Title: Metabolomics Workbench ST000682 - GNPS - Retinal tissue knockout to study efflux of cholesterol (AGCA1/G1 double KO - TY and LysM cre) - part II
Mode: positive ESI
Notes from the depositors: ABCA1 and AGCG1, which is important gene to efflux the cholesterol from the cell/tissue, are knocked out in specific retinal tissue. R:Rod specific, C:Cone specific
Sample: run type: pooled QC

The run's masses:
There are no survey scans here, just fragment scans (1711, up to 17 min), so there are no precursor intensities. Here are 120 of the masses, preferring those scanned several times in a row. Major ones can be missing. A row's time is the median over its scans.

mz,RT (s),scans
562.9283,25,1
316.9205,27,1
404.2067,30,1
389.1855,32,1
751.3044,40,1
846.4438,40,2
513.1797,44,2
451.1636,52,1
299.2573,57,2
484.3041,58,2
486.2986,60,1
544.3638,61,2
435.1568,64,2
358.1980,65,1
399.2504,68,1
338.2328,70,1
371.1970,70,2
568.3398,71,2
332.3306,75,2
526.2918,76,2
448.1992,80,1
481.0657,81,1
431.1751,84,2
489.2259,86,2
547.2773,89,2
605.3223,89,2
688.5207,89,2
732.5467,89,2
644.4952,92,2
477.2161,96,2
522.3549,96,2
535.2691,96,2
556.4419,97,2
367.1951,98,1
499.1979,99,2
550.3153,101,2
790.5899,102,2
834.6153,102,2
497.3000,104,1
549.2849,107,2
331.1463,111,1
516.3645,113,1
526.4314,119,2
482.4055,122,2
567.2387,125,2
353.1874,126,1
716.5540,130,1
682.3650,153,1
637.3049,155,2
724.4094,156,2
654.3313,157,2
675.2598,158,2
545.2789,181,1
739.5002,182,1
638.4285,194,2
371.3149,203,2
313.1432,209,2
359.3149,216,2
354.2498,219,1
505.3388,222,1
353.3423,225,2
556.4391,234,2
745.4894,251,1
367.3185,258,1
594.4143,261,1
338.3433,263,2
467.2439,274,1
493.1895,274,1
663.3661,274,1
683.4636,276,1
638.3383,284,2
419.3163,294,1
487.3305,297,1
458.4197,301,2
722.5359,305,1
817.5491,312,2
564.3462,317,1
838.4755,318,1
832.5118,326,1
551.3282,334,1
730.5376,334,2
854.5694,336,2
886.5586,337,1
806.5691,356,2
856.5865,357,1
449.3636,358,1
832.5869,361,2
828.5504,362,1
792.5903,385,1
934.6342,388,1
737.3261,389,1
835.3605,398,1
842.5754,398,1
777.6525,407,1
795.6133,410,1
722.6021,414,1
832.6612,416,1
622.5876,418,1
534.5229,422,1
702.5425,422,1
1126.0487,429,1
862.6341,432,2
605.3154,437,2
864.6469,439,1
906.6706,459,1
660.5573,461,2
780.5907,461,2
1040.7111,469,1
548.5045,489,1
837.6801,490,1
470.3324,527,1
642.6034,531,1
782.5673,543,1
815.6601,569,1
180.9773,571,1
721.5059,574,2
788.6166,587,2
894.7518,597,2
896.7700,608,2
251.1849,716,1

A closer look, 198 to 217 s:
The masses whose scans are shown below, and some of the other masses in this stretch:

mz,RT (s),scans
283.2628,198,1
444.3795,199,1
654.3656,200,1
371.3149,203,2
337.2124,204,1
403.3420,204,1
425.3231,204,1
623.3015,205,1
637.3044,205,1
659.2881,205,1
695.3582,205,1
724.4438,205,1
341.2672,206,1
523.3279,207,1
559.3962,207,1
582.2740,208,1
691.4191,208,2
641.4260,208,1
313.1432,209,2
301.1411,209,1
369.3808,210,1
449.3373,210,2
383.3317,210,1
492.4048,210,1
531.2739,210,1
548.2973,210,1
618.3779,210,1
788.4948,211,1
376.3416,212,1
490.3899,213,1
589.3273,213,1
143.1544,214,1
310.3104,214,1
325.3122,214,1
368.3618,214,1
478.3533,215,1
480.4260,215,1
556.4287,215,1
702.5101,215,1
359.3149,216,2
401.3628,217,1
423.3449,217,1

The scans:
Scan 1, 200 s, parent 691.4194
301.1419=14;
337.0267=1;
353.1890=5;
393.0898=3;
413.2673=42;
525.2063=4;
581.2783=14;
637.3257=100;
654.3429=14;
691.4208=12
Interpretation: Tentative composition C40H60NaO8+. Much of the strong signal is not assigned to this ion.

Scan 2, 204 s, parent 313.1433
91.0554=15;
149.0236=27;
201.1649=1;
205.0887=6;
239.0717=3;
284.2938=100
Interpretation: The ion is C19H21O4+. Much of the strong signal is not assigned to this ion.

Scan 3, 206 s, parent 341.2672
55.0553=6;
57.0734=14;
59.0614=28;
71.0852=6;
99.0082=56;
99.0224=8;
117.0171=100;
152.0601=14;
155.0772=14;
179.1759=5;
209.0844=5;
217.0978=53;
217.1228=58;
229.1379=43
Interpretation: Tentative composition C20H37O4+. This scan alone may not settle the call.

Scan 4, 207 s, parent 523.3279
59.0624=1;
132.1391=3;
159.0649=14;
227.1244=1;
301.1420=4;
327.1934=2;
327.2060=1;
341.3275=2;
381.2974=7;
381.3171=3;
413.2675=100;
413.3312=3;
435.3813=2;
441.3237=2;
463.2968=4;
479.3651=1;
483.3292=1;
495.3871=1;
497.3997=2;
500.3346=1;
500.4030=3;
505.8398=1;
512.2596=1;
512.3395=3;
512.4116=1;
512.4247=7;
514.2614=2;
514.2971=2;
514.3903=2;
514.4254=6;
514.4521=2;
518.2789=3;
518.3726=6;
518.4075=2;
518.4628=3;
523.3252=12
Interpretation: Tentative composition C29H47O8+. Confidence 0.61.
Fragment ions:
  159.0649: C7H11O4+
  413.2675: C26H37O4+
  523.3252: C29H47O8+ (precursor)

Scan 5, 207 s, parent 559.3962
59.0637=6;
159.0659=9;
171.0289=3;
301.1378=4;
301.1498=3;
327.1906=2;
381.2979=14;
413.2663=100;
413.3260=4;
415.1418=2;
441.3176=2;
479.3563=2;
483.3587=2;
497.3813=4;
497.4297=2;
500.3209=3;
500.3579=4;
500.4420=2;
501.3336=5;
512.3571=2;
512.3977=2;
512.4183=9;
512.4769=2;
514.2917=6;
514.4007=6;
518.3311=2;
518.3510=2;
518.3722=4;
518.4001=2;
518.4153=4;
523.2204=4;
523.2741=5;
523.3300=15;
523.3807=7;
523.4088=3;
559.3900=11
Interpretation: Formula candidates: C29H55N2O8+, score 0.09. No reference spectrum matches.

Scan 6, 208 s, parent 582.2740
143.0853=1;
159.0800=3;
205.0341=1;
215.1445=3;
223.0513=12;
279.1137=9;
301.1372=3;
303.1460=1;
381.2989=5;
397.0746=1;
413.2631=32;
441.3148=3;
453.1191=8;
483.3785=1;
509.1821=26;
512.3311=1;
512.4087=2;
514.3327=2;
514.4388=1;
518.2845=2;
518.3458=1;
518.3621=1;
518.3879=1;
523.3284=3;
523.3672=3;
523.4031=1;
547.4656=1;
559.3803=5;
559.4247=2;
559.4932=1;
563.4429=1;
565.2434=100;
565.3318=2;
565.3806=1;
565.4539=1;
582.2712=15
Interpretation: Tentative composition C29H46NO7P2+.

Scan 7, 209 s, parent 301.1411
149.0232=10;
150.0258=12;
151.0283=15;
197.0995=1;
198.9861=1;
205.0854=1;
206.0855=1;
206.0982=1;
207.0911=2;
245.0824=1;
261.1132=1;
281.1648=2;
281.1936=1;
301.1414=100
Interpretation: The ion is C16H22NaO4+.

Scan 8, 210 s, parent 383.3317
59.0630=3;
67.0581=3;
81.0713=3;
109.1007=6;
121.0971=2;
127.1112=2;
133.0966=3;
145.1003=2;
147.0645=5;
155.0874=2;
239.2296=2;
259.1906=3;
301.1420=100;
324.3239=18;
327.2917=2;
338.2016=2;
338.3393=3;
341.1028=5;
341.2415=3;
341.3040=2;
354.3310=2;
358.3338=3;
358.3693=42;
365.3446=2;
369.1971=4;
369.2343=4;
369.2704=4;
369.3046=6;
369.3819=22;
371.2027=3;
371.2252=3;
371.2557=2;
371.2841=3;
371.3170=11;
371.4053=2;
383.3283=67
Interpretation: Tentative composition C27H43O+. The call may need more than this one scan. Much of the strong signal is not assigned to this ion.

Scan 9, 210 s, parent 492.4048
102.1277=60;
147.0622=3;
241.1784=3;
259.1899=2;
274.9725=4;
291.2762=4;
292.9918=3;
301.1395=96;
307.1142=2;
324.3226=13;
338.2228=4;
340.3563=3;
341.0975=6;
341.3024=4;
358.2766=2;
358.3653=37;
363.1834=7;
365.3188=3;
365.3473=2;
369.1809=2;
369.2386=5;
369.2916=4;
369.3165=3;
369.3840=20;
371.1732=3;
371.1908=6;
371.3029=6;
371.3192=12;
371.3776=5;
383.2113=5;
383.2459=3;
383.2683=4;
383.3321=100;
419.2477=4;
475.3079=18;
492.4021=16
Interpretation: Tentative composition C30H54NO4+.

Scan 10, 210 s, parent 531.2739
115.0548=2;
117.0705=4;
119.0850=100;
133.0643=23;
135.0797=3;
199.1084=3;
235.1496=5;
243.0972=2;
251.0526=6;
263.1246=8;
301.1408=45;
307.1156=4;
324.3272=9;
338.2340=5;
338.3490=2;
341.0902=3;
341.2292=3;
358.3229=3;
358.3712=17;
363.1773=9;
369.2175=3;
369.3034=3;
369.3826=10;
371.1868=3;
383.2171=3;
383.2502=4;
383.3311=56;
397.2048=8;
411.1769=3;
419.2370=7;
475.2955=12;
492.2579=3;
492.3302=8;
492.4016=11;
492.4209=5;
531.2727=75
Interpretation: Tentative composition C33H39O6+. Another ion of the same compound would help confirm this.

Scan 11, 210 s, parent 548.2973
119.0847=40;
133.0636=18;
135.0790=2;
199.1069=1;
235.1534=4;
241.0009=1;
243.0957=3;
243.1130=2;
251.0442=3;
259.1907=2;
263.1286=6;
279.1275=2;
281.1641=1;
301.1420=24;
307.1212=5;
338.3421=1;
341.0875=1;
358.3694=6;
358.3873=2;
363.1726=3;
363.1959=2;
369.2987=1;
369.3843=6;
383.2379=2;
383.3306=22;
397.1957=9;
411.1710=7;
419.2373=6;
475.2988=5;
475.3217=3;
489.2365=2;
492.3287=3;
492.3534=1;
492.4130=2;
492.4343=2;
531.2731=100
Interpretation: Ion C33H42NO6+, likely [M+NH4]+ of C33H38O6; structure open. Confidence 0.85.
Fragment ions:
  119.0847: C9H11+
  263.1286: C15H19O4+
  301.1420: C18H21O4+
  419.2373: C31H31O+
  531.2731: C33H39O6+ loss of NH3

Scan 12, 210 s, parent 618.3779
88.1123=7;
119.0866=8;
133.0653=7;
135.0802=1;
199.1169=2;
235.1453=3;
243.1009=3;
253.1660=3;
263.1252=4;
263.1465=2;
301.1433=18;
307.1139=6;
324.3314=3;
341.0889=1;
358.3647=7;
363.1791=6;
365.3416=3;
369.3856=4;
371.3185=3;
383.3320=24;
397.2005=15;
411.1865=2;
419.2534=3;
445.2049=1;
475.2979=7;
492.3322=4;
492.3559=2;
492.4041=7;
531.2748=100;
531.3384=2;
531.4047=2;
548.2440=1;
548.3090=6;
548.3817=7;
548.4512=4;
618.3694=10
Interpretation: Fragments with one fitting formula: 119.0866 C9H11+, 88.1123 C5H14N+. Formula: undetermined. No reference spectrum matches.

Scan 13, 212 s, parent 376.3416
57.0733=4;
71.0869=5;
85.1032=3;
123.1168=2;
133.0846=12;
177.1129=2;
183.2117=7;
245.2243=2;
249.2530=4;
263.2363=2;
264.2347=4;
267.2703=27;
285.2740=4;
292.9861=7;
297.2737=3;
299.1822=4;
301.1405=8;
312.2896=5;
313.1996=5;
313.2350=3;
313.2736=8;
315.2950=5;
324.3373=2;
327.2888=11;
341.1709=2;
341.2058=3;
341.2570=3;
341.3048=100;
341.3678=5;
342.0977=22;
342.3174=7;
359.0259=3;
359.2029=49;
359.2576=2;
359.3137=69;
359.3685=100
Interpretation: Ion C21H46NO4+, likely [M+NH4]+ of C21H42O4; structure open. Confidence 0.95. Class: Glycerolipids.
Fragment ions:
  183.2117: C13H27+
  267.2703: C18H35O+
  312.2896: C19H38NO2+
  313.2736: C19H37O3+
  327.2888: C20H39O3+
  341.3048: C21H41O3+ loss of H2O + NH3
  359.3137: C21H43O4+ loss of NH3

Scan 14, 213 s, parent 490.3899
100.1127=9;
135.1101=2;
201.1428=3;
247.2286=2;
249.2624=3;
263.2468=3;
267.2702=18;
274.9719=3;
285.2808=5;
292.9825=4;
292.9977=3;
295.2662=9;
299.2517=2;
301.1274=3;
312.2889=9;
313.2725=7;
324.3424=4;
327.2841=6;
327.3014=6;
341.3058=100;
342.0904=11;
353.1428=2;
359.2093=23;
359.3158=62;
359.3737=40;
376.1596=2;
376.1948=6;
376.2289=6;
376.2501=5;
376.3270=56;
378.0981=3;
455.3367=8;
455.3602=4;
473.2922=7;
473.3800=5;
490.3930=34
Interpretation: Tentative composition C30H52NO4+. Confidence 0.86.
Fragment ions:
  100.1127: C6H14N+
  267.2702: C18H35O+
  285.2808: C18H37O2+
  312.2889: C19H38NO2+
  313.2725: C19H37O3+
  341.3058: C21H41O3+
  359.3158: C21H43O4+
  376.2501: C22H34NO4+
  490.3930: C30H52NO4+ (precursor)
Possible structures for C30H48O4 [M+NH4]+ (probability):
  Hederagenin, CC1(C)CCC2(C(=O)O)CCC3(C)C(=CCC4C5(C)CCC(O)C(C)(CO)C5CCC43C)C2C1 (10%)
  Echinocystic acid, CC1(C)CCC2(C(=O)O)C(O)CC3(C)C(=CCC4C5(C)CCC(O)C(C)(C)C5CCC43C)C2C1 (4%)
  other (86%)

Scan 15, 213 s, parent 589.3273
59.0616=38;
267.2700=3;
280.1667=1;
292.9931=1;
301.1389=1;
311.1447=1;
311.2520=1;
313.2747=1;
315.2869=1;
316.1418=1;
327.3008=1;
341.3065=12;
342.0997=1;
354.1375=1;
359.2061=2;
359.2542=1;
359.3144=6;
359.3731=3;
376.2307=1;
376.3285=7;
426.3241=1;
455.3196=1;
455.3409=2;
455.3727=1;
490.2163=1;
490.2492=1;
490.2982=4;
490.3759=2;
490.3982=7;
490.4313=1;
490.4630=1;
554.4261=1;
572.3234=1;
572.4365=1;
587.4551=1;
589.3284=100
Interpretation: Tentative composition C35H45N2O6+. Another ion of the same compound would help confirm this. Confidence 0.86.
Fragment ions:
  59.0616: C2H7N2+
  267.2700: C18H35O+
  455.3409: C32H43N2+
  589.3284: C35H45N2O6+ (precursor)

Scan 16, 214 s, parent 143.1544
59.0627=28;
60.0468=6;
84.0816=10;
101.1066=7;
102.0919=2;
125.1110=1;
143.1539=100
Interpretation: Ion C8H19N2+, likely [M+H]+ of C8H18N2; structure open.

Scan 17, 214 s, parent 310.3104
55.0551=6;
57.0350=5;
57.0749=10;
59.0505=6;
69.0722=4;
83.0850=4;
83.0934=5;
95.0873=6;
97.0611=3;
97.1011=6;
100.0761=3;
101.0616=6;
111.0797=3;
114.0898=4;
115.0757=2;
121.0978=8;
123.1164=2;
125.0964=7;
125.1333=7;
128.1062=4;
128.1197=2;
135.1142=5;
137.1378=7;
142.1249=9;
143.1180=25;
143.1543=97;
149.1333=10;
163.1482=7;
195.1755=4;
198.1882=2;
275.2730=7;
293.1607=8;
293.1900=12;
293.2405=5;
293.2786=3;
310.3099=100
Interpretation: Tentative composition C20H40NO+. Much of the strong signal is not assigned to this ion.

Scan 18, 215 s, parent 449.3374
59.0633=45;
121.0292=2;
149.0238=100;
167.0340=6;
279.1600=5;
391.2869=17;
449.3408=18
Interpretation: Tentative composition C26H45N2O4+. Another ion of the same compound would help confirm this. Confidence 0.65.
Fragment ions:
  149.0238: C8H5O3+
  167.0340: C8H7O4+
  279.1600: C16H23O4+
  391.2869: C24H39O4+ loss of C2H6N2
  449.3408: C26H45N2O4+ (precursor)

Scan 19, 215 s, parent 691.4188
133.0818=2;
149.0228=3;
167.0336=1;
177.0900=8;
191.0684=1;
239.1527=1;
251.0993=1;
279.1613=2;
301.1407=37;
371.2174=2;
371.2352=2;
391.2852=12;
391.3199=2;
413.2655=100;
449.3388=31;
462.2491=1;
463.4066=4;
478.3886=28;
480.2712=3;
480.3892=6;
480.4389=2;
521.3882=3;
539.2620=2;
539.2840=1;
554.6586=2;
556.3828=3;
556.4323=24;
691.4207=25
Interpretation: Ion C40H60NaO8+, likely [M+Na]+ of C40H60O8; structure open. This scan alone may not settle the call. Confidence 0.71.
Fragment ions:
  177.0900: C9H14NaO2+
  301.1407: C16H22NaO4+
  391.2852: C24H39O4+
  413.2655: C24H38NaO4+
  691.4207: C40H60NaO8+ (precursor)
Possible structures for C40H60O8 [M+Na]+ (probability):
  CCC(C)C(=O)c1c(O)c(CC=C(C)C)c(O)c(C(CCCCC(C)C)c2c(O)c(CC=C(C)C)c(O)c(C(O)C(C)CC)c2O)c1O (in silico) (11%)
  other (89%)

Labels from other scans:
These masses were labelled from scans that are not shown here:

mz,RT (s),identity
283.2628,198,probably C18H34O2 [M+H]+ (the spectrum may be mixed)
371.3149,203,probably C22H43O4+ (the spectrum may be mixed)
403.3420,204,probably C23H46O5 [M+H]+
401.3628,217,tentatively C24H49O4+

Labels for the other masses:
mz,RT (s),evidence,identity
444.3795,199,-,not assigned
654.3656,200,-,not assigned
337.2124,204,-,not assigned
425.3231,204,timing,probably [M+Na]+ of the molecule that gives 403.3420 (C23H46O5)
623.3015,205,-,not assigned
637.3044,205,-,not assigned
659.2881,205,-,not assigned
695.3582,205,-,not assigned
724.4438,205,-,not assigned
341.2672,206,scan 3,tentatively C20H37O4+
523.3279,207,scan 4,tentatively C29H47O8+
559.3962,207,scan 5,not assigned
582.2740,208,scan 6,tentatively C29H46NO7P2+
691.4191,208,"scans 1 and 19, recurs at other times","probably C40H60O8 [M+Na]+ (perhaps background, or a peak's tail)"
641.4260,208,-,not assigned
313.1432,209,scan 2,probably C19H21O4+ (the spectrum may be mixed)
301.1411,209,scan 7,probably C16H22NaO4+
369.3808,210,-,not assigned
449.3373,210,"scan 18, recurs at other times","tentatively C26H45N2O4+ (perhaps background, or a peak's tail)"
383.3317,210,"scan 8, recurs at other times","tentatively C27H43O+ (the spectrum may be mixed) (perhaps background, or a peak's tail)"
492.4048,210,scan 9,tentatively C30H54NO4+
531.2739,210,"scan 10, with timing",probably [M+H]+ of the molecule that gives 548.2973 (C33H38O6)
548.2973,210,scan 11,probably C33H38O6 [M+NH4]+
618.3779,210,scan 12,not assigned
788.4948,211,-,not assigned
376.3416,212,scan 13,probably C21H42O4 [M+NH4]+
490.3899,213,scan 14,tentatively C30H52NO4+
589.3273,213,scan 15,tentatively C35H45N2O6+
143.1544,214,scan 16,probably C8H18N2 [M+H]+
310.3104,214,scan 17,tentatively C20H40NO+ (the spectrum may be mixed)
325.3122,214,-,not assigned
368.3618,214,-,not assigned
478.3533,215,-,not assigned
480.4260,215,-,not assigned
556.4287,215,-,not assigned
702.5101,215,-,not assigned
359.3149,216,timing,probably [M+H]+ of the molecule that gives 376.3416 (C21H42O4)
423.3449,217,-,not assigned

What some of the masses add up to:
- At 204 s, 2 masses probably come from one molecule, C23H46O5: 403.3420 [M+H]+ and 425.3231 [M+Na]+.
- At 210 s, 2 masses probably come from one molecule, C33H38O6: 548.2973 [M+NH4]+ and 531.2739 [M+H]+.
- At 212 s, 2 masses probably come from one molecule, C21H42O4: 376.3416 [M+NH4]+ and 359.3149 [M+H]+.